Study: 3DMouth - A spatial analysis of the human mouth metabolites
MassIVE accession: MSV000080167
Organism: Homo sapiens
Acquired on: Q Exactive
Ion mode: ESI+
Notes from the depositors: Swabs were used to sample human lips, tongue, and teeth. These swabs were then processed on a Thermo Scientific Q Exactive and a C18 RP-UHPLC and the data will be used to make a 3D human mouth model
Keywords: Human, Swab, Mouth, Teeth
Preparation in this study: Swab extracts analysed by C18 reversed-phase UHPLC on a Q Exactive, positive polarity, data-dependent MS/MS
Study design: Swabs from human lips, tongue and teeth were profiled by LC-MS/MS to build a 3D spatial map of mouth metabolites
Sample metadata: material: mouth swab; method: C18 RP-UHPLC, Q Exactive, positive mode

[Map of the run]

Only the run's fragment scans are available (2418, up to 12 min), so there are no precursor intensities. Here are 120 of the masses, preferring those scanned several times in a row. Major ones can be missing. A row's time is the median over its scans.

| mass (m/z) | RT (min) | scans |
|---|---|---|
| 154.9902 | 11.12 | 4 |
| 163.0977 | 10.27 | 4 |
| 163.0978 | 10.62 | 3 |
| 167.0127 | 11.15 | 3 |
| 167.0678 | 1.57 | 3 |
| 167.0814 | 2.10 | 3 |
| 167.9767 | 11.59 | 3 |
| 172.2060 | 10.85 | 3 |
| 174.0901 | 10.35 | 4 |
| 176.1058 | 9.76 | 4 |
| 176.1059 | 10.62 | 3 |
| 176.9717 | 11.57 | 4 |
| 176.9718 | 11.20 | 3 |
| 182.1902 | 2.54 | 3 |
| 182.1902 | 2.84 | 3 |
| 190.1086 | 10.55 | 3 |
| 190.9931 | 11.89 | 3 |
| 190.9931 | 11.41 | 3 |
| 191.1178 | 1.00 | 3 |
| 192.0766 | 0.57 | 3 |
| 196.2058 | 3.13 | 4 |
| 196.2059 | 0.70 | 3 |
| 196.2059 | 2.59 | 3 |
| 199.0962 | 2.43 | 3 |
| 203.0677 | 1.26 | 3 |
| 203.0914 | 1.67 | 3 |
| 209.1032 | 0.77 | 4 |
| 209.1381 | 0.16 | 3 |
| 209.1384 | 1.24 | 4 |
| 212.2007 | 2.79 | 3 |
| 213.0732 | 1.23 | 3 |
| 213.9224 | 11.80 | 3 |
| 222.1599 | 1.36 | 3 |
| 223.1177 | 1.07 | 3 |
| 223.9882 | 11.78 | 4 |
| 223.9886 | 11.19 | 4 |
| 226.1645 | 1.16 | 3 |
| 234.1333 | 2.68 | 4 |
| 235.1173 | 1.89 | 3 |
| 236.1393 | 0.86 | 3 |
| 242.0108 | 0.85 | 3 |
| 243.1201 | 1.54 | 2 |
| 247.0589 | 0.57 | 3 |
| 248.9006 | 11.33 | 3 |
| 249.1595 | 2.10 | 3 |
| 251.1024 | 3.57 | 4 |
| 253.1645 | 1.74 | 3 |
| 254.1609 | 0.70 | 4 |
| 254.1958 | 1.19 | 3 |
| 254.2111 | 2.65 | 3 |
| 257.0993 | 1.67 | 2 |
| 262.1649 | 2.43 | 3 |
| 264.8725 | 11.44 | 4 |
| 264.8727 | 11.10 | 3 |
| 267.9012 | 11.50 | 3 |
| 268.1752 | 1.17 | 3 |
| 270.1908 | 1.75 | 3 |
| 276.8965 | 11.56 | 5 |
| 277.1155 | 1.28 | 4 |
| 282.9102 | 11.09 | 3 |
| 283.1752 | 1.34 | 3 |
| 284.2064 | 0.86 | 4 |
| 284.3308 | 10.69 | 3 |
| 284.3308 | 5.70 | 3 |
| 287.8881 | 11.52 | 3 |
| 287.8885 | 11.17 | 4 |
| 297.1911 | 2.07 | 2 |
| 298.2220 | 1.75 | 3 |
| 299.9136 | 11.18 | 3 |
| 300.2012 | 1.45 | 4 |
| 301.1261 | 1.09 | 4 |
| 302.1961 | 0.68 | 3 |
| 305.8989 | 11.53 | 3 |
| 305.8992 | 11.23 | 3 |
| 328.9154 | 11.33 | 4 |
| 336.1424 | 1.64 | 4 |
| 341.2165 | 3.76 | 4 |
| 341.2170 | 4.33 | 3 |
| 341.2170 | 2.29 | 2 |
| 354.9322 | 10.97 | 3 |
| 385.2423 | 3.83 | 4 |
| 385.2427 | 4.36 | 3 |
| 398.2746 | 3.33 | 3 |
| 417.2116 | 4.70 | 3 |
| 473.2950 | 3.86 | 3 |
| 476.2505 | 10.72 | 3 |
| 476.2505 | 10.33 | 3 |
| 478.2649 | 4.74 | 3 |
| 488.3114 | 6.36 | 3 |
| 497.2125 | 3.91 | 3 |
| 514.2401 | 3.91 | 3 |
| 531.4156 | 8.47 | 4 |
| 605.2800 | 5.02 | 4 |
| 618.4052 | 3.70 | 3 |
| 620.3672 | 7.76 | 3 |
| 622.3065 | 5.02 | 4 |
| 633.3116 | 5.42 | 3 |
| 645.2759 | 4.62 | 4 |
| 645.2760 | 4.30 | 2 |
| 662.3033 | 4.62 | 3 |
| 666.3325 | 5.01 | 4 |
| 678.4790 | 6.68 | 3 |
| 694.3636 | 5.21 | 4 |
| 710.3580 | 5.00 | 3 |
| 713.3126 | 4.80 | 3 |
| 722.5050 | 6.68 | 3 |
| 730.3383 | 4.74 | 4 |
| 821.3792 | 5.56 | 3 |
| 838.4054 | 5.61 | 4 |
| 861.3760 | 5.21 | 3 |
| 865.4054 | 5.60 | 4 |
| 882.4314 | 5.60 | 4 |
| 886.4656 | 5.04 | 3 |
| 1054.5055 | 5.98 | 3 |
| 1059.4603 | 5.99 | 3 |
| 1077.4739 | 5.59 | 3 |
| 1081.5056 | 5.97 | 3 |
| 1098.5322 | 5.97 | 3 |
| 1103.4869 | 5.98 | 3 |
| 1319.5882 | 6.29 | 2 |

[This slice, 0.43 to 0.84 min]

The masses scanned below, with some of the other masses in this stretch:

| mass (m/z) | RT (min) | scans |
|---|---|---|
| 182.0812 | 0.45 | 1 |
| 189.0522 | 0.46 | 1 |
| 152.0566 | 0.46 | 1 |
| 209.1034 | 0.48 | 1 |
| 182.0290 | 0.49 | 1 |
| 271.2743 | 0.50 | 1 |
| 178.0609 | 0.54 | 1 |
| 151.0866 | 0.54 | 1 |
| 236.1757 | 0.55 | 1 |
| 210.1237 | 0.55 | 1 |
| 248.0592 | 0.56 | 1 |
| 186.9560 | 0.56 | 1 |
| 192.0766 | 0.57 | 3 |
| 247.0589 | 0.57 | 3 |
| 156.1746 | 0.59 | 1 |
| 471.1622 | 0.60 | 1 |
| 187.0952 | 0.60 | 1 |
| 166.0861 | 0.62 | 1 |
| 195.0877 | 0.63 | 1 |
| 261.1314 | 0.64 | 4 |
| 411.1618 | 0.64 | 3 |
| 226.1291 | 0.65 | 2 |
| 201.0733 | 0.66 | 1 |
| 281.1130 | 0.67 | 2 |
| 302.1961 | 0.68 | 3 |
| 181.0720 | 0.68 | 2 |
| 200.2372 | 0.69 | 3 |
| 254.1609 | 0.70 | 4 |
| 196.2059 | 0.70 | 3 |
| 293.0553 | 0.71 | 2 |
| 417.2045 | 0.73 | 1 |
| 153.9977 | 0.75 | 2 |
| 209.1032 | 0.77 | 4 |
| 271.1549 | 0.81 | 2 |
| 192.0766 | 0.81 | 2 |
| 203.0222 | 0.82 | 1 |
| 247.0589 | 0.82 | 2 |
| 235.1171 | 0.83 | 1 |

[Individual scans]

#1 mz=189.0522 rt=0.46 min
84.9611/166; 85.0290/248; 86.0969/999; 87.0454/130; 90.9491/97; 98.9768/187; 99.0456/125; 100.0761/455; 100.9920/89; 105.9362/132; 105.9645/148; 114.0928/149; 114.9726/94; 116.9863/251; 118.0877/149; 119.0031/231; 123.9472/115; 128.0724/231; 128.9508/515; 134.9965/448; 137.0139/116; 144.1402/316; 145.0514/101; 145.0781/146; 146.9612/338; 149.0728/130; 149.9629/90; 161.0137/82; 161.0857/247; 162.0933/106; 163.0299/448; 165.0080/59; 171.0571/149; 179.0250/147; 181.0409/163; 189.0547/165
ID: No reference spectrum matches. No confident formula. By mass alone: 87.0454 C4H7O2+.

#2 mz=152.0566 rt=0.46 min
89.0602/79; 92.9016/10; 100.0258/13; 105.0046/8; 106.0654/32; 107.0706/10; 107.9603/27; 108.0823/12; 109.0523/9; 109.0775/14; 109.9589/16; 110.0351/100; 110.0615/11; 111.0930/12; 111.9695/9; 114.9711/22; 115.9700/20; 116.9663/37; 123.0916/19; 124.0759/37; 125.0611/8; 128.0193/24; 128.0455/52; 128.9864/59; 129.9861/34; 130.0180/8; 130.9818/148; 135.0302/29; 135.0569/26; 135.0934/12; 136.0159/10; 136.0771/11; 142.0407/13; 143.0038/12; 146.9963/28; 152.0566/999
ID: Composition C5H6N5O+; not identified further.

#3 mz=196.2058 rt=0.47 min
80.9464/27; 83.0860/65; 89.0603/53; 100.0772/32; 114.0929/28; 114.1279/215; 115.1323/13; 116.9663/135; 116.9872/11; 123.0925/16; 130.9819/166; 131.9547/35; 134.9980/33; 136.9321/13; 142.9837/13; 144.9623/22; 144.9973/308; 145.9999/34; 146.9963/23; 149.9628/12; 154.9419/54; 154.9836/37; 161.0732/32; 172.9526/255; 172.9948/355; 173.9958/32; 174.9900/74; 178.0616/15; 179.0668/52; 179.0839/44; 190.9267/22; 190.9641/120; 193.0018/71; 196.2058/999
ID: Composition C13H26N+; not identified further. This scan alone may not settle the call. Much of the strong signal is not assigned to this ion.

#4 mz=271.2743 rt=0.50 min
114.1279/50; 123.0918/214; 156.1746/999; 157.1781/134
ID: Ion C16H35N2O+, likely [M+H]+ of C16H34N2O; structure open. (p = 0.86).
Annotated peaks: 114.1279: C7H16N+; 156.1746: C10H22N+

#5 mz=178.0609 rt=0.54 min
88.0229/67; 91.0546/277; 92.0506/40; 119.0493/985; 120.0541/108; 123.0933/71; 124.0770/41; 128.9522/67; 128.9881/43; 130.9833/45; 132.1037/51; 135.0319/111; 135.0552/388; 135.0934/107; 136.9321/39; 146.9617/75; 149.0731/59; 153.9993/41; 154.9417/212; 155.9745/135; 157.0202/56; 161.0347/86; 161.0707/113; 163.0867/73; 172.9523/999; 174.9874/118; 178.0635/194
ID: Composition C8H8N3O2+; not identified further.

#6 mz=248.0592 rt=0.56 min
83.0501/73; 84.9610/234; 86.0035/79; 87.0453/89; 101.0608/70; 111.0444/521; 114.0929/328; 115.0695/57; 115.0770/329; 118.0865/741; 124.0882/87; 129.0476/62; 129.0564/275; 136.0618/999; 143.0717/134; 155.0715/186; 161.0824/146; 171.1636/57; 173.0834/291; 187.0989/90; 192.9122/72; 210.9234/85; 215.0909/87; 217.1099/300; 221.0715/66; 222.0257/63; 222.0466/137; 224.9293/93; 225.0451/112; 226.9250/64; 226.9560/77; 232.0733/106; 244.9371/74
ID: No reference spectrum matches. Candidate ion formulas, none certain: C9H14NO5S+ 0.47. By mass alone: 118.0865 C5H12NO2+, 87.0453 C4H7O2+.

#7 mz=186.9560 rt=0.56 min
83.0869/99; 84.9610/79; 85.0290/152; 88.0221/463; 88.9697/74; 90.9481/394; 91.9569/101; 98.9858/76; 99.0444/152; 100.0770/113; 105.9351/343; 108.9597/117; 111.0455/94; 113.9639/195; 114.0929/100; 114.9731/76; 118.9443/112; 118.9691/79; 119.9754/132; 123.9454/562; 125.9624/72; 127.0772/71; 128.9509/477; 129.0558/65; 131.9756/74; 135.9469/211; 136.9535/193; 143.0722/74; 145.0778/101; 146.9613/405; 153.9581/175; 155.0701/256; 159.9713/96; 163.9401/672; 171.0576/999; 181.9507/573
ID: Likely inorganic or metal-containing ion. (p = 0.80)

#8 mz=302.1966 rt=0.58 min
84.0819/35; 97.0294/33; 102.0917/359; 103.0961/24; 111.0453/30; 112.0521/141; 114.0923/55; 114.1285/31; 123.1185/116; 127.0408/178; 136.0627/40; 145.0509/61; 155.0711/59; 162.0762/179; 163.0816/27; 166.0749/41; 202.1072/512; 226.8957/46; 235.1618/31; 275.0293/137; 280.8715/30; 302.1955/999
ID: Ion C15H28NO5+, likely [M+H]+ of C15H27NO5; structure open. (p = 0.80).
Annotated peaks: 84.0819: C5H10N+; 97.0294: C5H5O2+; 102.0917: C5H12NO+; 111.0453: C6H7O2+; 114.0923: C6H12NO+; 114.1285: C7H16N+; 123.1185: C9H15+; 127.0408: C6H7O3+; 136.0627: C4H10NO4+; 145.0509: C6H9O4+; 162.0762: C6H12NO4+; 202.1072: C9H16NO4+; 302.1955: precursor
Candidates for C15H27NO5 [M+H]+, with the chance of each: 0.52 CC1(C)CC(O)CC(C)(C)N1CCOC(=O)CCC(=O)O; 0.48 none of these

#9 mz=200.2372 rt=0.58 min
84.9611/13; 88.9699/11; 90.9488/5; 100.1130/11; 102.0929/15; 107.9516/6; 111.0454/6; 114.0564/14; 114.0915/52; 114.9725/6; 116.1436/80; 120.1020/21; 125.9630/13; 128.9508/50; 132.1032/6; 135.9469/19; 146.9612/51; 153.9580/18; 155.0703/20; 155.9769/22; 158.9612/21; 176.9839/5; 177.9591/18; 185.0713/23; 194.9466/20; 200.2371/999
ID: Composition C13H30N+; not identified further. This scan alone may not settle the call.

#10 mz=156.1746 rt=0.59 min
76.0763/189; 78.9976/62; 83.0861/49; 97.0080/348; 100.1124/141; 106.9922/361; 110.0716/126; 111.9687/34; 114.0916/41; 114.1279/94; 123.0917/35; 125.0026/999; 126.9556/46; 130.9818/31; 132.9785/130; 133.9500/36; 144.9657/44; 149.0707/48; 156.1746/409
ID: Composition C10H22N+; not identified further. Much of the strong signal is not assigned to this ion.

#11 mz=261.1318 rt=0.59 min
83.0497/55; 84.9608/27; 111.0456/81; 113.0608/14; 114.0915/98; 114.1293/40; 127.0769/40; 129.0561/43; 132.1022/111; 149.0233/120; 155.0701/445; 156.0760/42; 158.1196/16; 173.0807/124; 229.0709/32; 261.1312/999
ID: Likely magnesium adduct ion: MgC12H19N3O2+. (p = 0.65)

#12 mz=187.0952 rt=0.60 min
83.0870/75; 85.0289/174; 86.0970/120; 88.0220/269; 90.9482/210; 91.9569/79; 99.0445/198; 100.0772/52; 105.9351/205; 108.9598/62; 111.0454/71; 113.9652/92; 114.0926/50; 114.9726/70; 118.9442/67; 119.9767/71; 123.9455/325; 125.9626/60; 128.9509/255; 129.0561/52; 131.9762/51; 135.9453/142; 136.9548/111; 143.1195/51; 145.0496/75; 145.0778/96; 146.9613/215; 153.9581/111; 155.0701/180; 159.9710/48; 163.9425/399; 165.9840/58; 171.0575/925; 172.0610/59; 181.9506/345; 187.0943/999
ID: Likely inorganic or metal-containing ion. This scan alone may not settle the call. (p = 0.78)

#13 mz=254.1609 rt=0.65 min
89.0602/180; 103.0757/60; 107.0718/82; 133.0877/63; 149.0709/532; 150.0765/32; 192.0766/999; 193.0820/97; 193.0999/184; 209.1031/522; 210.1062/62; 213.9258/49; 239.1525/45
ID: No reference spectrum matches. No confident formula. Neutral losses: C2H7N to 209.1031. By mass alone: 89.0602 C4H9O2+. Possible markers: 89.0602 (polyethylene glycol unit).

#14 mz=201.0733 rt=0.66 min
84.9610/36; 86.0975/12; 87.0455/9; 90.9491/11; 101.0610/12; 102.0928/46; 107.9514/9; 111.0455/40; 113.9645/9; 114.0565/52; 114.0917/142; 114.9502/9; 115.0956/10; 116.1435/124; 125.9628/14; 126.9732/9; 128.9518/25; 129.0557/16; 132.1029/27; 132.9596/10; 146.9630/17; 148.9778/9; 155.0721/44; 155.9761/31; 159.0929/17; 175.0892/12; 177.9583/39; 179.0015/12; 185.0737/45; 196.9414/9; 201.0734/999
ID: Tentative composition C7H14NaO5+. This spectrum alone may not be enough to confirm it.

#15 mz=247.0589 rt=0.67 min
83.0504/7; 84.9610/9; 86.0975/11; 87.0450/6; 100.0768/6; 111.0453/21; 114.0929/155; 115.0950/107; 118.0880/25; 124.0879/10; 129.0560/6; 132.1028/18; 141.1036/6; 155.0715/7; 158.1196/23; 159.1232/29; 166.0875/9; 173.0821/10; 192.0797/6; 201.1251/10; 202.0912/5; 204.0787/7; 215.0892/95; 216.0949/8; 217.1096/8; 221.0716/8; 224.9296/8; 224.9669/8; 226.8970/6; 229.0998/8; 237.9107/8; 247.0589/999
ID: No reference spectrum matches. No confident formula. By mass alone: 118.0880 C5H12NO2+, 86.0975 C5H12N+.

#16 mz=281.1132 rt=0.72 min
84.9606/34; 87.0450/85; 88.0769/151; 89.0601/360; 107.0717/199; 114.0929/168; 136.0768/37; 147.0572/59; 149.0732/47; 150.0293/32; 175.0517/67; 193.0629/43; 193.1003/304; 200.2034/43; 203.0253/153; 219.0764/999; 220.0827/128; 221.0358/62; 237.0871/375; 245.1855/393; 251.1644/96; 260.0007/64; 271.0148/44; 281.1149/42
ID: Tentative composition C13H17N2O5+. This scan alone may not settle the call. (p = 0.73).
Annotated peaks: 87.0450: C4H7O2+; 88.0769: C4H10NO+; 89.0601: C4H9O2+; 107.0717: C4H11O3+; 114.0929: C6H12NO+; 147.0572: C8H7N2O+; 149.0732: C8H9N2O+; 175.0517: C9H7N2O2+; 193.0629: C9H9N2O3+ (loss of C4H8O2); 219.0764: C11H11N2O3+ (loss of C2H6O2); 237.0871: C11H13N2O4+ (loss of C2H4O); 281.1149: precursor
Candidates for C13H18N2O6 [M+H-H2O]+, with the chance of each: 0.16 Cc1ccc(NC(=O)OCCO)cc1NC(=O)OCCO; 0.84 none of these

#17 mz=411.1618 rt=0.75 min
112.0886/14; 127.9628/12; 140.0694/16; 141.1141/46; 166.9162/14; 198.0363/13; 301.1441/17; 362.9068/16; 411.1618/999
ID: Composition C18H28NaO9+; not identified further. This ion alone may not settle the call.

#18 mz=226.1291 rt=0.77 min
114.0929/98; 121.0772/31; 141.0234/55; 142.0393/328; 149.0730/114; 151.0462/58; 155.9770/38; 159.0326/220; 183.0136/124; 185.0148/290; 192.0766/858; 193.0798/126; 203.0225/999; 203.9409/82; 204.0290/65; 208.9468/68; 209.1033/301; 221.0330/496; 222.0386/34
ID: Tentative composition C9H16N5O2+. Much of the strong signal is not assigned to this ion.

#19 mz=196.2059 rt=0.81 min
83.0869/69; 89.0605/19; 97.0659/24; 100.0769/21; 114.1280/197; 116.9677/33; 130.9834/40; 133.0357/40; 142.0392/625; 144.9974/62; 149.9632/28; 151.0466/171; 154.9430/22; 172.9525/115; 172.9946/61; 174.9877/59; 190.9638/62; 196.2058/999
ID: Tentative composition C13H26N+. This scan alone may not settle the call.

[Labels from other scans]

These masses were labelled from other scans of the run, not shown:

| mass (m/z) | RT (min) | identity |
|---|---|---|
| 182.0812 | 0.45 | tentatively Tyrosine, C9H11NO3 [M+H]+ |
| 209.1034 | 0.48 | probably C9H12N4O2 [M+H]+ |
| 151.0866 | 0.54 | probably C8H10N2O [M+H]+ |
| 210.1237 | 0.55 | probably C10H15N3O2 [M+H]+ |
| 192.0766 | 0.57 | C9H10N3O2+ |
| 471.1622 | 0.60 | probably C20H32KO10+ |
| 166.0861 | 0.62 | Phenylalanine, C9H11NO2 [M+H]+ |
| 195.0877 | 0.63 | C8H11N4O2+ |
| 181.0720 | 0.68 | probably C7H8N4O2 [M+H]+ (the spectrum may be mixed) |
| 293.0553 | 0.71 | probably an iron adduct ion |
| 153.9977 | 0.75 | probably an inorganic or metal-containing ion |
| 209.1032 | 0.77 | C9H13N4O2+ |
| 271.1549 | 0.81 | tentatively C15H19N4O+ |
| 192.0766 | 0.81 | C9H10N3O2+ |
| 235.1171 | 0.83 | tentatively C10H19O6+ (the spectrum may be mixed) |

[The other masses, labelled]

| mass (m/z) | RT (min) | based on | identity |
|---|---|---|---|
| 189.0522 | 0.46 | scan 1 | not assigned |
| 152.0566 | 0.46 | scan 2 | probably C5H6N5O+ |
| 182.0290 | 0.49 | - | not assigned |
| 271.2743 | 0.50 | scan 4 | probably C16H34N2O [M+H]+ |
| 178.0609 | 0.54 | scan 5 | probably C8H8N3O2+ |
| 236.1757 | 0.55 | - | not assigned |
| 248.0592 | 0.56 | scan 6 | not assigned |
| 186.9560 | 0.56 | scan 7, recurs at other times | probably an inorganic or metal-containing ion (perhaps background, or a peak's tail) |
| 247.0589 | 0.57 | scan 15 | not assigned |
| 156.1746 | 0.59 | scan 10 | probably C10H22N+ (the spectrum may be mixed) |
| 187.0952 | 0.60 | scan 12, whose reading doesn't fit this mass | not assigned |
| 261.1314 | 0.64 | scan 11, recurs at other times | probably a magnesium adduct ion (perhaps background, or a peak's tail) |
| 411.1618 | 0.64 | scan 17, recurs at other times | probably C18H28NaO9+ (perhaps background, or a peak's tail) |
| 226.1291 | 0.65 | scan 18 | tentatively C9H16N5O2+ (the spectrum may be mixed) |
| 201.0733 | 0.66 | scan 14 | tentatively C7H14NaO5+ |
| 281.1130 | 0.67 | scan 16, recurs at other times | tentatively C13H17N2O5+ (perhaps background, or a peak's tail) |
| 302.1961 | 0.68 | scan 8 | probably C15H27NO5 [M+H]+ |
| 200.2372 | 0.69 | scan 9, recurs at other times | probably C13H30N+ (perhaps background, or a peak's tail) |
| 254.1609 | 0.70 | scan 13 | not assigned |
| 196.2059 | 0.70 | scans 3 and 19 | probably C13H26N+ (the spectrum may be mixed) |
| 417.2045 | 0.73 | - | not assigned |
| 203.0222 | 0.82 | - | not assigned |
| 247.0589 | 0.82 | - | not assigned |